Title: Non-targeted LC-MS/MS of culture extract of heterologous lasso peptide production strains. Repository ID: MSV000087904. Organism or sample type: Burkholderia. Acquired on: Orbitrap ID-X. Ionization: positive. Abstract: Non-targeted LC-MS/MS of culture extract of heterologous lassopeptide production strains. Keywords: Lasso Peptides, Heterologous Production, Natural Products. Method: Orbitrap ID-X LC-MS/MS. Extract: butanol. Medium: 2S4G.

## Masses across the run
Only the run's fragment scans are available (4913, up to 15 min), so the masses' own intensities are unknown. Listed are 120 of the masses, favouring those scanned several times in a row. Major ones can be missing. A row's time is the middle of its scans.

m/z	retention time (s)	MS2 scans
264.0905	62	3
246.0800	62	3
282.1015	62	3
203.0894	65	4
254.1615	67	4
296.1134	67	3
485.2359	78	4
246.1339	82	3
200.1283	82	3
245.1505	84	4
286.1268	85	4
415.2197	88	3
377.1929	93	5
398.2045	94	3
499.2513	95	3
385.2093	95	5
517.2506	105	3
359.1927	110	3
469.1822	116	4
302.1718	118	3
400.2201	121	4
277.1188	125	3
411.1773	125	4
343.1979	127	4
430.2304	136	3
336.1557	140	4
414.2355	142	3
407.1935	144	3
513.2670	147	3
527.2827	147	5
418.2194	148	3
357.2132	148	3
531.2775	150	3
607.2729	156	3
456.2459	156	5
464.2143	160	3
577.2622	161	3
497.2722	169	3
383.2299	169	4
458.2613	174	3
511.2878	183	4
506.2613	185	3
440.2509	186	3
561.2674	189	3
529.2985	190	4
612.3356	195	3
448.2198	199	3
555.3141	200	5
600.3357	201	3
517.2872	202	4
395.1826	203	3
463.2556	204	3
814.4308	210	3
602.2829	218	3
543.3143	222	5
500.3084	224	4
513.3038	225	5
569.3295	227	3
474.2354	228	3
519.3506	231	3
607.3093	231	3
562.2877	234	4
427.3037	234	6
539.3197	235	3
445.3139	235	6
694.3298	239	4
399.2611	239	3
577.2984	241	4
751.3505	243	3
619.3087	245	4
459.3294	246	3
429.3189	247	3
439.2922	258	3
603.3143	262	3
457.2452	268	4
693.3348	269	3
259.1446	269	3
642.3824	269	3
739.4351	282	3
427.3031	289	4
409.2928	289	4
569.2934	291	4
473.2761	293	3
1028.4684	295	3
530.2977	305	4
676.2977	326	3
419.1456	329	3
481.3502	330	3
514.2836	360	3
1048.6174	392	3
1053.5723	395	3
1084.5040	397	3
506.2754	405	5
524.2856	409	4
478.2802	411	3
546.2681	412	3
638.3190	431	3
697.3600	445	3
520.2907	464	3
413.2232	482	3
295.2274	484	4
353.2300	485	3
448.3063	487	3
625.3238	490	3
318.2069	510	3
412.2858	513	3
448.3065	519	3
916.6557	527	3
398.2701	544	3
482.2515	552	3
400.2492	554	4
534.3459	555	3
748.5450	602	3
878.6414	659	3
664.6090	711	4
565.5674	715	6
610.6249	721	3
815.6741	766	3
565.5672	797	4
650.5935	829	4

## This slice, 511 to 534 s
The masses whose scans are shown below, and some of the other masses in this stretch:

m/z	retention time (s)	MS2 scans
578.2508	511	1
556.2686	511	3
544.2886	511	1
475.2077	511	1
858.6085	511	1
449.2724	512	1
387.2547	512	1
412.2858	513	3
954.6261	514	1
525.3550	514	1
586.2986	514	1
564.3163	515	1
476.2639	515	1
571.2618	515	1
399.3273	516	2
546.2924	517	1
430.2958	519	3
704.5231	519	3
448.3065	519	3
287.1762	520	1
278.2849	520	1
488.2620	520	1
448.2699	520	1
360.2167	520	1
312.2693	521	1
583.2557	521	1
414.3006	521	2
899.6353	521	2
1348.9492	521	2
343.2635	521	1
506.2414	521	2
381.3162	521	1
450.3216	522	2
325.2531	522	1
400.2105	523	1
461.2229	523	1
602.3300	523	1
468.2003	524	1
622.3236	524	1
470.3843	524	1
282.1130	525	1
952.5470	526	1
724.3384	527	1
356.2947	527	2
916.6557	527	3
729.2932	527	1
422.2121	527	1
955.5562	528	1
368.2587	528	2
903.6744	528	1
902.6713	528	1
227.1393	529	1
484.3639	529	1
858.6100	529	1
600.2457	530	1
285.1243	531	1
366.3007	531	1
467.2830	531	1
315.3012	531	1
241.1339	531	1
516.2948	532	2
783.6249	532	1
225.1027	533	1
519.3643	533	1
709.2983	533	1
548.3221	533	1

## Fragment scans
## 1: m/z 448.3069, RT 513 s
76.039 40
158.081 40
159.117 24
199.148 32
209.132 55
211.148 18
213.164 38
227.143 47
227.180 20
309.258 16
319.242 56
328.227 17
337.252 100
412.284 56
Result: Composition C26H42NO5+; not identified further. Confidence 1.00. Class: Steroids and steroid derivatives.
Annotated peaks: 76.039 C2H6NO2+; 158.081 C7H12NO3+; 159.117 C12H15+; 199.148 C15H19+; 209.132 C16H17+; 211.148 C16H19+; 213.164 C16H21+; 227.143 C16H19O+; 227.180 C17H23+; 309.258 C23H33+; 319.242 C24H31+; 328.227 C21H30NO2+; 337.252 C24H33O+; 412.284 C26H38NO3+ loss of 2 H2O

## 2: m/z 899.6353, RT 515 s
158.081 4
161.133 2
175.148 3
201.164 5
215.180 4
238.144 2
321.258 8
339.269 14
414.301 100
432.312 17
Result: Composition C52H87N2O10+; not identified further. Confidence 1.00. Class: Steroids and steroid derivatives.
Annotated peaks: 158.081 C7H12NO3+; 201.164 C15H21+; 321.258 C24H33+; 339.269 C24H35O+; 414.301 C26H40NO3+; 432.312 C26H42NO4+

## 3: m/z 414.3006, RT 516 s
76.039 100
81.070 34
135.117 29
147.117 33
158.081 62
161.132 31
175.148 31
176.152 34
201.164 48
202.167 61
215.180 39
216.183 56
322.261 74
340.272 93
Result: Composition C26H40NO3+; not identified further. May be an in-source fragment. Confidence 0.96.
Annotated peaks: 76.039 C2H6NO2+; 81.070 C6H9+; 135.117 C10H15+; 147.117 C11H15+; 158.081 C7H12NO3+; 161.132 C12H17+; 175.148 C13H19+; 201.164 C15H21+; 215.180 C16H23+

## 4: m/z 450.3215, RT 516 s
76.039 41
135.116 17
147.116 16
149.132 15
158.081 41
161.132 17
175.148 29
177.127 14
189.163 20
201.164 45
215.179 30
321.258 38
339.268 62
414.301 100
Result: [M+H]+ of Glycoursodeoxycholic acid (C26H43NO5); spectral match. CC(CCC(=O)NCC(=O)O)C1CCC2C3C(O)CC4CC(O)CCC4(C)C3CCC12C. Belongs to Steroids and steroid derivatives.
Annotated peaks: 76.039 C2H6NO2+; 135.116 C10H15+; 147.116 C11H15+; 149.132 C11H17+; 158.081 C7H12NO3+ (piece *C(C)CCC(=O)NCC(=O)O); 161.132 C12H17+; 175.148 C13H19+; 177.127 C12H17O+; 189.163 C14H21+; 201.164 C15H21+; 215.179 C16H23+; 321.258 C24H33+; 339.268 C24H35O+; 414.301 C26H40NO3+ loss of 2 H2O

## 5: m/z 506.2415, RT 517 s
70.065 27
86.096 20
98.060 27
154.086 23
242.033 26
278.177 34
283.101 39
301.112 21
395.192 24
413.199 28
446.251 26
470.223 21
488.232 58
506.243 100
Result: By mass alone: 154.086 C8H12NO2+, 98.060 C5H8NO+, 86.096 C5H12N+, 70.065 C4H8N+. Often a marker: 86.096 (leucine or isoleucine immonium), 70.065 (proline immonium); isomers are possible. No confident formula. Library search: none.

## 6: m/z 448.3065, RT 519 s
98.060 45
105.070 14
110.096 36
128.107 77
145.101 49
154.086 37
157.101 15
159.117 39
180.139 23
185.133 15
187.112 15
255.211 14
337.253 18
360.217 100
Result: Composition C26H42NO5+; not identified further. Confidence 1.00.
Annotated peaks: 98.060 C5H8NO+; 105.070 C8H9+; 110.096 C7H12N+; 128.107 C7H14NO+; 145.101 C11H13+; 154.086 C8H12NO2+; 157.101 C12H13+; 159.117 C12H15+; 180.139 C11H18NO+; 185.133 C14H17+; 187.112 C13H15O+; 255.211 C19H27+; 337.253 C24H33O+; 360.217 C21H30NO4+ loss of C5H12O

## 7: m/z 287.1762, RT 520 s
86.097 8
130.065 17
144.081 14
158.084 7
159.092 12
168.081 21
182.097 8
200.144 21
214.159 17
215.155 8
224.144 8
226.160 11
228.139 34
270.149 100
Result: Formula only (level 4): C17H22N2O2, [M+H]+.
Annotated peaks: 86.097 C5H12N+; 130.065 C9H8N+; 144.081 C10H10N+; 159.092 C10H11N2+; 168.081 C12H10N+; 182.097 C13H12N+; 200.144 C14H18N+ loss of C3H5NO2; 214.159 C15H20N+ loss of C2H3NO2; 215.155 C14H19N2+ loss of C3H4O2; 224.144 C16H18N+ loss of CH5NO2; 226.160 C16H20N+ loss of CH3NO2; 228.139 C15H18NO+ loss of C2H5NO; 270.149 C17H20NO2+ loss of NH3

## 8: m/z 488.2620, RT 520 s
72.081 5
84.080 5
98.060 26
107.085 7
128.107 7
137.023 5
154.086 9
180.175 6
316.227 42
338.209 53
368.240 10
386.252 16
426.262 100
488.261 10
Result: Ion formula probably C25H39NNaO7+. Confidence 0.82.
Annotated peaks: 72.081 C4H10N+; 84.080 C5H10N+; 98.060 C5H8NO+; 107.085 C8H11+; 128.107 C7H14NO+; 137.023 C7H5O3+; 154.086 C8H12NO2+; 180.175 C12H22N+; 316.227 C20H30NO2+; 338.209 C20H29NNaO2+; 368.240 C18H35NNaO5+; 426.262 C24H37NNaO4+ loss of CH2O3; 488.261 precursor

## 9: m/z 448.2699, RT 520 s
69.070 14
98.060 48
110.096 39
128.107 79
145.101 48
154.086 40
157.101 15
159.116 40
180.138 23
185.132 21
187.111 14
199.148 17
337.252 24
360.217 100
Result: Composition C25H38NO6+; not identified further. Confidence 0.97.
Annotated peaks: 69.070 C5H9+; 98.060 C5H8NO+; 110.096 C7H12N+; 128.107 C7H14NO+; 145.101 C11H13+; 154.086 C8H12NO2+; 157.101 C12H13+; 159.116 C12H15+; 180.138 C11H18NO+; 185.132 C14H17+; 187.111 C13H15O+; 199.148 C15H19+; 337.252 C24H33O+; 360.217 C21H30NO4+ loss of C4H8O2

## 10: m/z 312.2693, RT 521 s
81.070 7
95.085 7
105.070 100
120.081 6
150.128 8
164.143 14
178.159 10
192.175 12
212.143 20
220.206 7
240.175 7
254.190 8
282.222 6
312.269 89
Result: Ion formula probably C22H34N+. Confidence 0.76.
Annotated peaks: 81.070 C6H9+; 95.085 C7H11+; 105.070 C8H9+; 120.081 C8H10N+; 150.128 C10H16N+; 164.143 C11H18N+; 178.159 C12H20N+; 192.175 C13H22N+; 212.143 C15H18N+; 220.206 C15H26N+ loss of C7H8; 240.175 C17H22N+ loss of C5H12; 254.190 C18H24N+ loss of C4H10; 282.222 C20H28N+ loss of C2H6; 312.269 precursor

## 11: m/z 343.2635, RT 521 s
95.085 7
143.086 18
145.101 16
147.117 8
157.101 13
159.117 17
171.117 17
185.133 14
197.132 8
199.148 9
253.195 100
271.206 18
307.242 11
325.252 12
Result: Likely formula C23H38O4 ([M+H-2H2O]+, ion C23H35O2+). Confidence 0.74. Class: Steroids and steroid derivatives.
Candidates for C23H38O4 [M+H-2H2O]+, with the chance of each: CC(=O)C(C)C1CCC2C3C(O)CC4CC(O)CCC4(C)C3CC(O)C12C (in silico) (0.15); CC(C1CO1)C1CCC2C3C(O)CC4CC(O)CCC4(C)C3CC(O)C12C (in silico) (0.06); other (0.79)
Annotated peaks: 95.085 C7H11+; 143.086 C11H11+; 145.101 C11H13+; 147.117 C11H15+; 157.101 C12H13+; 159.117 C12H15+; 171.117 C13H15+; 185.133 C14H17+; 197.132 C15H17+; 199.148 C15H19+; 253.195 C19H25+ loss of C4H10O2; 271.206 C19H27O+ loss of C4H8O; 307.242 C23H31+ loss of 2 H2O; 325.252 C23H33O+ loss of H2O

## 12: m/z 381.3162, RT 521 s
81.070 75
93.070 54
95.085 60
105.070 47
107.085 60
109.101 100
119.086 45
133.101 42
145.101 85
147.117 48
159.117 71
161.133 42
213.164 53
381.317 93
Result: Composition C27H41O+; not identified further. Confidence 1.00. Class: Steroids and steroid derivatives.
Annotated peaks: 81.070 C6H9+; 93.070 C7H9+; 95.085 C7H11+; 105.070 C8H9+; 107.085 C8H11+; 109.101 C8H13+; 119.086 C9H11+; 133.101 C10H13+; 145.101 C11H13+; 147.117 C11H15+; 159.117 C12H15+; 161.133 C12H17+; 213.164 C16H21+; 381.317 precursor

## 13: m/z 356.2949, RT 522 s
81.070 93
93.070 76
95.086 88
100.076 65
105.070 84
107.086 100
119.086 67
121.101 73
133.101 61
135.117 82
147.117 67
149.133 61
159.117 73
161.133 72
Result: Likely formula C24H41NO3 ([M+H-2H2O]+, ion C24H38NO+). Confidence 0.77.
Candidates, with the chance of each: CC(CCC(N)=O)C1CCC2C3CC=C4CC(O)CCC4(C)C3CCC12C as [M+H-H2O]+ (0.09); CC(CCC(N)=O)C1CCC2C3CC(O)C4CC(O)CCC4(C)C3CCC12C as [M+H-2H2O]+ (in silico) (0.05); other (0.86)
Annotated peaks: 81.070 C6H9+; 93.070 C7H9+; 95.086 C7H11+; 100.076 C5H10NO+; 105.070 C8H9+; 107.086 C8H11+; 119.086 C9H11+; 121.101 C9H13+; 133.101 C10H13+; 135.117 C10H15+; 147.117 C11H15+; 149.133 C11H17+; 159.117 C12H15+; 161.133 C12H17+

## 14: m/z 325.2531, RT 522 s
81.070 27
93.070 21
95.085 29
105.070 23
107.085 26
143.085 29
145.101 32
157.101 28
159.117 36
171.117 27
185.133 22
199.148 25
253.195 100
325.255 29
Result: Composition C23H33O+; not identified further. Confidence 1.00. Class: Steroids and steroid derivatives.
Annotated peaks: 81.070 C6H9+; 93.070 C7H9+; 95.085 C7H11+; 105.070 C8H9+; 107.085 C8H11+; 143.085 C11H11+; 145.101 C11H13+; 157.101 C12H13+; 159.117 C12H15+; 171.117 C13H15+; 185.133 C14H17+; 199.148 C15H19+; 253.195 C19H25+ loss of C4H8O; 325.255 precursor

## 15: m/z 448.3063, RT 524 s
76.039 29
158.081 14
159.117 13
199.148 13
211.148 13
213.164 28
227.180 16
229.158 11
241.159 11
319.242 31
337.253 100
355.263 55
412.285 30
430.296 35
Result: C26H43NO6, seen as [M+H-H2O]+. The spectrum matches glycocholic acid, CC(CCC(O)=NCC(=O)O)C1CCC2C3C(O)CC4CC(O)CCC4(C)C3CC(O)C12C (MSI level 2). The isomer glycohyocholic acid (CC(CCC(=O)NCC(=O)O)C1CCC2C3C(O)C(O)C4CC(O)CCC4(C)C3CCC12C) fits about as well. Compound class: Lipids and lipid-like molecules / Steroids and steroid derivatives.
Annotated peaks: 76.039 C2H6NO2+; 158.081 C7H12NO3+; 159.117 C12H15+; 199.148 C15H19+; 211.148 C16H19+; 213.164 C16H21+; 227.180 C17H23+; 229.158 C16H21O+; 241.159 C17H21O+; 319.242 C24H31+; 337.253 C24H33O+; 355.263 C24H35O2+ loss of C2H7NO3; 412.285 C26H38NO3+ loss of 2 H2O; 430.296 C26H40NO4+ loss of H2O

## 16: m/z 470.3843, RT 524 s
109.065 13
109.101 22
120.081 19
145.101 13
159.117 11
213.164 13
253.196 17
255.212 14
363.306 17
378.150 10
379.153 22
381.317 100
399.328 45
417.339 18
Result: Composition C27H52NO5+; not identified further.

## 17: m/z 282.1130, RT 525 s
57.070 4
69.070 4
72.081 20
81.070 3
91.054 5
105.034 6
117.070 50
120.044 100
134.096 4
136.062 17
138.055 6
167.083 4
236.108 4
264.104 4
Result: Composition C17H16NO3+; not identified further. Confidence 0.97.
Annotated peaks: 91.054 C7H7+; 105.034 C7H5O+; 117.070 C9H9+; 120.044 C7H6NO+; 134.096 C9H12N+; 138.055 C7H8NO2+; 236.108 C16H14NO+ loss of CH2O2

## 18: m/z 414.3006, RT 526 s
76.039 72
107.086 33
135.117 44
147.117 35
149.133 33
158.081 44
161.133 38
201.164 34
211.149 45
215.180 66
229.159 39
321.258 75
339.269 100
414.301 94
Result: Elutes with scan 4, and the two masses fit one molecule, C26H43NO5, as [M+H]+ there and [M+H-2H2O]+ here. The ion is then C26H40NO3+.
Annotated peaks: 76.039 C2H6NO2+; 107.086 C8H11+; 135.117 C10H15+; 147.117 C11H15+; 149.133 C11H17+; 158.081 C7H12NO3+; 161.133 C12H17+; 201.164 C15H21+; 211.149 C16H19+; 215.180 C16H23+; 229.159 C16H21O+; 321.258 C24H33+ loss of C2H7NO3; 339.269 C24H35O+ loss of C2H5NO2; 414.301 precursor

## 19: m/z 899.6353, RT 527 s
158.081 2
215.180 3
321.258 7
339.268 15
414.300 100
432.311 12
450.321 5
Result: Comes out with scan 4, and together they fit one molecule, C26H43NO5, as [M+H]+ there and [2M+H]+ here. The ion is then C52H87N2O10+.
Annotated peaks: 321.258 C24H33+; 339.268 C24H35O+; 414.300 C26H40NO3+; 432.311 C26H42NO4+; 450.321 C26H44NO5+

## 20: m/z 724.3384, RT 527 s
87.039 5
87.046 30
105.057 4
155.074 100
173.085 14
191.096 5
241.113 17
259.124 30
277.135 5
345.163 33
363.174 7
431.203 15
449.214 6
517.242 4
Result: Composition C32H54NO17+; not identified further. Confidence 0.94. Class: Carboxylic acids and derivatives. This scan alone may not settle the call.
Annotated peaks: 155.074 C11H9N+•; 345.163 C27H21+; 363.174 C27H23O+

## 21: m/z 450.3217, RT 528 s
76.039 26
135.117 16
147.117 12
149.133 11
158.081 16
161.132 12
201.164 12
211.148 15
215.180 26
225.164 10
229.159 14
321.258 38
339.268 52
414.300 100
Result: Composition C26H44NO5+; not identified further. Confidence 1.00. Class: Steroids and steroid derivatives.
Annotated peaks: 76.039 C2H6NO2+; 135.117 C10H15+; 147.117 C11H15+; 149.133 C11H17+; 158.081 C7H12NO3+; 161.132 C12H17+; 201.164 C15H21+; 211.148 C16H19+; 215.180 C16H23+; 225.164 C17H21+; 229.159 C16H21O+; 321.258 C24H33+; 339.268 C24H35O+; 414.300 C26H40NO3+ loss of 2 H2O

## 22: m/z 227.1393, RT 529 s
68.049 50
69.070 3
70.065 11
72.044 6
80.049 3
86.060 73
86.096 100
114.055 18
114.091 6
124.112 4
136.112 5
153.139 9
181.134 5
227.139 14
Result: Level 3: C11H18N2O3 | [M+H]+ | cyclo(L-Leu-L-4-Hyp) or isomer | CC(C)CC1NC(=O)C2CC(O)CN2C1=O. (Organic acids and derivatives / Carboxylic acids and derivatives).
Annotated peaks: 68.049 C4H6N+; 69.070 C5H9+; 70.065 C4H8N+; 72.044 C3H6NO+; 80.049 C5H6N+; 86.060 C4H8NO+; 86.096 C5H12N+; 114.055 C5H8NO2+; 114.091 C6H12NO+; 124.112 C8H14N+; 136.112 C9H14N+ loss of C2H5NO3; 153.139 C9H17N2+ loss of C2H2O3; 181.134 C10H17N2O+ loss of CH2O2; 227.139 precursor

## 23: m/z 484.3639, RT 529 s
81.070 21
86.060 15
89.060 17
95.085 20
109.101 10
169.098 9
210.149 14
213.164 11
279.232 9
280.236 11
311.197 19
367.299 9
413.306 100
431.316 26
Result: Composition C27H50NO6+; not identified further. Confidence 1.00. Class: Steroids and steroid derivatives.
Annotated peaks: 81.070 C6H9+; 95.085 C7H11+; 109.101 C8H13+; 210.149 C12H20NO2+; 213.164 C16H21+; 279.232 C18H31O2+; 367.299 C26H39O+; 413.306 C27H41O3+; 431.316 C27H43O4+ loss of 2 H2O + NH3

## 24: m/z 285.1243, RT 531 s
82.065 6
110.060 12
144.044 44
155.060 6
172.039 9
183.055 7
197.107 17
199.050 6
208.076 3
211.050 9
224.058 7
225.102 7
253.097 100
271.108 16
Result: Likely formula C16H16N2O3 ([M+H]+, ion C16H17N2O3+). Confidence 0.97. Class: Indoles and derivatives.
Candidates for C16H16N2O3 [M+H]+, with the chance of each: methyl 5-(1H-indol-3-yl)-2-propyl-1,3-oxazole-4-carboxylate, CCCc1nc(C(=O)OC)c(-c2c[nH]c3ccccc23)o1 (0.48); other (0.52)
Annotated peaks: 82.065 C5H8N+; 110.060 C6H8NO+; 144.044 C9H6NO+; 155.060 C10H7N2+; 172.039 C10H6NO2+; 183.055 C11H7N2O+; 197.107 C13H13N2+ loss of C3H4O3; 199.050 C11H7N2O2+ loss of C5H10O; 211.050 C12H7N2O2+ loss of C4H10O; 225.102 C14H13N2O+ loss of C2H4O2; 253.097 C15H13N2O2+ loss of CH4O; 271.108 C15H15N2O3+ loss of CH2

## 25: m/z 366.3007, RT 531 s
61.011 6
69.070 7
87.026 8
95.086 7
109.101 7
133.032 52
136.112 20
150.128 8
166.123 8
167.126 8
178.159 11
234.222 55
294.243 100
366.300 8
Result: Composition C22H40NO3+; not identified further. Confidence 0.98.
Annotated peaks: 69.070 C5H9+; 95.086 C7H11+; 109.101 C8H13+; 136.112 C9H14N+; 150.128 C10H16N+; 166.123 C10H16NO+; 178.159 C12H20N+; 234.222 C16H28N+; 294.243 C18H32NO2+ loss of C4H8O; 366.300 precursor

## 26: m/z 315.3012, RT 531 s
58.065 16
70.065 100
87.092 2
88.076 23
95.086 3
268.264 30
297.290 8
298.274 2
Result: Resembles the [M+H]+ spectrum of Ornithine-C14:0 (CCCCCCCCCCCCCC(=O)NC(CCCN)C(=O)O, m/z 343.2955); the precursor differs by -CO. So [M+H]+ of C18H38N2O2. The formula is firmer than the structure.
Annotated peaks: 70.065 C4H8N+; 87.092 C4H11N2+; 88.076 C4H10NO+; 95.086 C7H11+; 298.274 C18H36NO2+ loss of NH3

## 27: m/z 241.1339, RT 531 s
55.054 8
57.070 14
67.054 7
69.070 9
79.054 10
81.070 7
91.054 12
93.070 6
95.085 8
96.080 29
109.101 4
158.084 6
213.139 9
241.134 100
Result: Ion formula probably C15H17N2O+. Confidence 0.86.
Annotated peaks: 55.054 C4H7+; 57.070 C4H9+; 67.054 C5H7+; 69.070 C5H9+; 79.054 C6H7+; 81.070 C6H9+; 91.054 C7H7+; 93.070 C7H9+; 95.085 C7H11+; 96.080 C6H10N+; 109.101 C8H13+; 158.084 C10H10N2+•; 213.139 C14H17N2+ loss of CO; 241.134 precursor

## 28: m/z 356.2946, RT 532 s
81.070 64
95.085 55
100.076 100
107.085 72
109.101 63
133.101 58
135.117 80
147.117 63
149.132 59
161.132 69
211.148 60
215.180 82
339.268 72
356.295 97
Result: Composition C24H38NO+; not identified further. Confidence 0.99. Class: Steroids and steroid derivatives.
Annotated peaks: 81.070 C6H9+; 95.085 C7H11+; 100.076 C5H10NO+; 107.085 C8H11+; 109.101 C8H13+; 133.101 C10H13+; 135.117 C10H15+; 147.117 C11H15+; 149.132 C11H17+; 161.132 C12H17+; 211.148 C16H19+; 215.180 C16H23+; 339.268 C24H35O+ loss of NH3; 356.295 precursor

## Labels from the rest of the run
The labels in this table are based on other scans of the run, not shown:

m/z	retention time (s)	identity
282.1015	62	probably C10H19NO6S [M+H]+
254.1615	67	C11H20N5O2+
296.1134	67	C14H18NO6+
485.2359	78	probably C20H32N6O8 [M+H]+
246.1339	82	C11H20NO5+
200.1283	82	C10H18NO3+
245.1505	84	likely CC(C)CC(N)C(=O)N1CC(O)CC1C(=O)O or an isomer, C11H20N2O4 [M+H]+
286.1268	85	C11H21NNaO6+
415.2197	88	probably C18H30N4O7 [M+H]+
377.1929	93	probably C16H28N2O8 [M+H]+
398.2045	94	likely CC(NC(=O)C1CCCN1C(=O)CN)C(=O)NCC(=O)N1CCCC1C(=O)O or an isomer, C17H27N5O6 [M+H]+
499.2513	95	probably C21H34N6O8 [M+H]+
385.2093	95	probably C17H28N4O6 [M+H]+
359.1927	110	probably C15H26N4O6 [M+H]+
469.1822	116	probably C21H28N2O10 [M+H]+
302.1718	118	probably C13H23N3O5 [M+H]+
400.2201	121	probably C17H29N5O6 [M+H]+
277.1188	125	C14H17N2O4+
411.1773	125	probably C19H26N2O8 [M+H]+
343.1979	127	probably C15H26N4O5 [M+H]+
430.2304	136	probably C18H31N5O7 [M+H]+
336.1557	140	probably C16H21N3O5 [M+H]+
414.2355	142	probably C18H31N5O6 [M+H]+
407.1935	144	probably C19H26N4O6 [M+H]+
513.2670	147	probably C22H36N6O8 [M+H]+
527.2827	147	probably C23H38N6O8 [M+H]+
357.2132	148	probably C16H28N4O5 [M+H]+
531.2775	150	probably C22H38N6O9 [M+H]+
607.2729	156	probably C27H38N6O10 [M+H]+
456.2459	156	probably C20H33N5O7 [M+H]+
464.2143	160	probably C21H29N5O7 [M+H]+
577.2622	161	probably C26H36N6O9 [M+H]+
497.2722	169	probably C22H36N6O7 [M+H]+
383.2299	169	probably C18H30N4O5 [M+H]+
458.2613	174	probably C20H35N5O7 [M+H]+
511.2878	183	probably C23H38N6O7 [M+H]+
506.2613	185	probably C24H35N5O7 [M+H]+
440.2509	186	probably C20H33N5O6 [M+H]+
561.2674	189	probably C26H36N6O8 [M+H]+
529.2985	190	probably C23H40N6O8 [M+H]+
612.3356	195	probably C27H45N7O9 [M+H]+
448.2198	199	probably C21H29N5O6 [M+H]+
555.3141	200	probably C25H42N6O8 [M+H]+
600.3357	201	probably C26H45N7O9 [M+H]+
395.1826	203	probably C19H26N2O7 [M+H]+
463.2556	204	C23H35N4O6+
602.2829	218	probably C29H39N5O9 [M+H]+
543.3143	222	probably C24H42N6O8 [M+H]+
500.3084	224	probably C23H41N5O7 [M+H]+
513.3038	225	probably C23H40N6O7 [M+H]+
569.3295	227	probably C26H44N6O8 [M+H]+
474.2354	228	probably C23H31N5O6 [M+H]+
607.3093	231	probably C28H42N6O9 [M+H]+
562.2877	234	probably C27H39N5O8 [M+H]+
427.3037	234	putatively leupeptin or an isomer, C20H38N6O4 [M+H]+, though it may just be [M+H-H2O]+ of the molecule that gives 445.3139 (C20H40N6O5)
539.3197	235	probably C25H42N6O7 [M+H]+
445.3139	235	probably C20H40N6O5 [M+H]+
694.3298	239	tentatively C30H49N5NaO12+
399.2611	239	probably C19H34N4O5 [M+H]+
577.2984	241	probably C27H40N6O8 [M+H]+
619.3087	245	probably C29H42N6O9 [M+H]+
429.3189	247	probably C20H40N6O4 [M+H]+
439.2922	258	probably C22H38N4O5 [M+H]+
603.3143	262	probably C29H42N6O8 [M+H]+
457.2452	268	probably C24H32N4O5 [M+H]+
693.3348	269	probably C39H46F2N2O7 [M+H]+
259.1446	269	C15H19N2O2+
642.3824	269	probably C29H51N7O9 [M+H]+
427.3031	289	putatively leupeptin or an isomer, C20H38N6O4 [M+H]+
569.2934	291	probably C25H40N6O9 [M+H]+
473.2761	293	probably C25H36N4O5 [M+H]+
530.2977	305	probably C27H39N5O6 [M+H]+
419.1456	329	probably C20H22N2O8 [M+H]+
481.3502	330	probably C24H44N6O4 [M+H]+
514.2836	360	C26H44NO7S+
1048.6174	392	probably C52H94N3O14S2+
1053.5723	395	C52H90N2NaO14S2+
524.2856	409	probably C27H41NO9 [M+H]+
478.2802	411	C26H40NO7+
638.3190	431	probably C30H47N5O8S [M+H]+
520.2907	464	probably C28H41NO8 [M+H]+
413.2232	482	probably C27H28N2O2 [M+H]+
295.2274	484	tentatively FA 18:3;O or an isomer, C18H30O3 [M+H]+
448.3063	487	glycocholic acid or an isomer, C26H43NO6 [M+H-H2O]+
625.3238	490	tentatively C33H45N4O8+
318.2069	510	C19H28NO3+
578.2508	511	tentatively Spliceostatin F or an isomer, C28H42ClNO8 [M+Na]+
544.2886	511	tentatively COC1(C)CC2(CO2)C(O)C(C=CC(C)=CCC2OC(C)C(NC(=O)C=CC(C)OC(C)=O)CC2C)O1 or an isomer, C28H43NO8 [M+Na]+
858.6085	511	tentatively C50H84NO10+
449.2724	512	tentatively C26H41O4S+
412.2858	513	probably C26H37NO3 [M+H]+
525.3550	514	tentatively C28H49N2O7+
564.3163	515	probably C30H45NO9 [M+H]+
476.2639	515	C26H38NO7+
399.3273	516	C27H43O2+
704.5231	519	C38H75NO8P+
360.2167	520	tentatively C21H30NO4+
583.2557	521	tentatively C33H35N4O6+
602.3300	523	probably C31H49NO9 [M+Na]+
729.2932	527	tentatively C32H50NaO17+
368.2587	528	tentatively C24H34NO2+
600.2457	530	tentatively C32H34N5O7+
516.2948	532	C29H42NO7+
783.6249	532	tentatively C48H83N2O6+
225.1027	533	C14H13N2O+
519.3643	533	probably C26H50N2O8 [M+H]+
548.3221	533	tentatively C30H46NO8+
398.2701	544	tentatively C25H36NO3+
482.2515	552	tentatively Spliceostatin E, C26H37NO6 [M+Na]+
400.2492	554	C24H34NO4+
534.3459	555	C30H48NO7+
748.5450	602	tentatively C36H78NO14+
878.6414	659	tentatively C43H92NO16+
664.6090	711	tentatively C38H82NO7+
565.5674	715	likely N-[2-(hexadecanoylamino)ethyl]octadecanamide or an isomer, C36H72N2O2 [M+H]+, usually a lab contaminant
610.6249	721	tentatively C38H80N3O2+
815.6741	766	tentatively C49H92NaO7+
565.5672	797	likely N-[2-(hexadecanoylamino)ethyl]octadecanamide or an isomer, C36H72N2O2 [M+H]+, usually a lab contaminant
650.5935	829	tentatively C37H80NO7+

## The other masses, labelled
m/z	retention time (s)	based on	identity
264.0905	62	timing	probably [M+H-H2O]+ of the molecule that gives 282.1015 (C10H19NO6S)
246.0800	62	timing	probably [M+H-2H2O]+ of the molecule that gives 282.1015 (C10H19NO6S)
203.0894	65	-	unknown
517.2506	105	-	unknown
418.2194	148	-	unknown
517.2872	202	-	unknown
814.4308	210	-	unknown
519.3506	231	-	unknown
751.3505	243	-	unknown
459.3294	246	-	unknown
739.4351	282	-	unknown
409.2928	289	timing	probably [M+H-H2O]+ of the molecule that gives 427.3031 (putatively leupeptin or an isomer)
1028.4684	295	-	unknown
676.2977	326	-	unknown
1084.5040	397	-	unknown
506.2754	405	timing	probably [M+H-H2O]+ of the molecule that gives 524.2856 (C27H41NO9)
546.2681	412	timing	probably [M+Na]+ of the molecule that gives 524.2856 (C27H41NO9)
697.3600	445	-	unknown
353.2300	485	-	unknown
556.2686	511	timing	probably [M+H]+ of the molecule that gives 578.2508 (tentatively Spliceostatin F or an isomer)
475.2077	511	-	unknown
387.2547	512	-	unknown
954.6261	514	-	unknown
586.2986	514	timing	probably [M+Na]+ of the molecule that gives 564.3163 (C30H45NO9)
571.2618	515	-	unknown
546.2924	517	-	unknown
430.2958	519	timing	probably [M+H-2H2O]+ of the molecule that gives 448.3065 (putatively glycocholic acid or an isomer)
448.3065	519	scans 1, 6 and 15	putatively glycocholic acid or an isomer, C26H43NO6 [M+H-H2O]+
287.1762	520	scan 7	probably C17H22N2O2 [M+H]+
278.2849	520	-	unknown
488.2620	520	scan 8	tentatively C25H39NNaO7+
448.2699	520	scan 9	C25H38NO6+
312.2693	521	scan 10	tentatively C22H34N+
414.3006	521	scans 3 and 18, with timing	probably [M+H-2H2O]+ of the molecule that gives 450.3216 (putatively Glycoursodeoxycholic acid)
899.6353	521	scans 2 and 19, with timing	probably [2M+H]+ of the molecule that gives 450.3216 (putatively Glycoursodeoxycholic acid)
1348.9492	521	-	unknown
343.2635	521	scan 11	probably C23H38O4 [M+H-2H2O]+
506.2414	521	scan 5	unknown
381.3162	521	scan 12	C27H41O+
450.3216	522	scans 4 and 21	putatively Glycoursodeoxycholic acid, C26H43NO5 [M+H]+
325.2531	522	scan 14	C23H33O+
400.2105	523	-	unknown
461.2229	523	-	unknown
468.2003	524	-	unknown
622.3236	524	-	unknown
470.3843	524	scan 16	probably C27H52NO5+
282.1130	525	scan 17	C17H16NO3+
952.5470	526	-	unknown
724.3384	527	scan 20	probably C32H54NO17+
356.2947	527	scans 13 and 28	probably C24H41NO3 [M+H-2H2O]+
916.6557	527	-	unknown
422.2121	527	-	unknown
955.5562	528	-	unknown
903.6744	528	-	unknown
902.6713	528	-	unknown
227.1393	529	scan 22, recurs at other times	tentatively cyclo(L-Leu-L-4-Hyp) or an isomer, C11H18N2O3 [M+H]+ (perhaps background, or a peak's tail)
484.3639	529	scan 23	C27H50NO6+
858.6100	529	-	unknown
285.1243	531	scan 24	probably C16H16N2O3 [M+H]+
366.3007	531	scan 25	C22H40NO3+
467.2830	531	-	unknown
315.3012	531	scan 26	probably C18H38N2O2 [M+H]+
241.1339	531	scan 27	tentatively C15H17N2O+
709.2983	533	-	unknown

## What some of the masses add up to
- At 62 s, 3 masses probably come from one molecule, C10H19NO6S: 282.1015 [M+H]+, 264.0905 [M+H-H2O]+ and 246.0800 [M+H-2H2O]+.
- At 289 s, 2 masses probably come from one molecule, putatively leupeptin or an isomer (C20H38N6O4): 427.3031 [M+H]+ and 409.2928 [M+H-H2O]+.
- At 409 s, 3 masses probably come from one molecule, C27H41NO9: 524.2856 [M+H]+, 546.2681 [M+Na]+ and 506.2754 [M+H-H2O]+.
- At 511 s, 2 masses probably come from one molecule, tentatively Spliceostatin F or an isomer (C28H42ClNO8): 578.2508 [M+Na]+ and 556.2686 [M+H]+.
- At 515 s, 2 masses probably come from one molecule, C30H45NO9: 564.3163 [M+H]+ and 586.2986 [M+Na]+.
- At 519 s, 2 masses probably come from one molecule, putatively glycocholic acid or an isomer (C26H43NO6): 448.3065 [M+H-H2O]+ and 430.2958 [M+H-2H2O]+.
- At 522 s, 3 masses probably come from one molecule, putatively Glycoursodeoxycholic acid (C26H43NO5): 450.3216 [M+H]+, 414.3006 [M+H-2H2O]+ and 899.6353 [2M+H]+.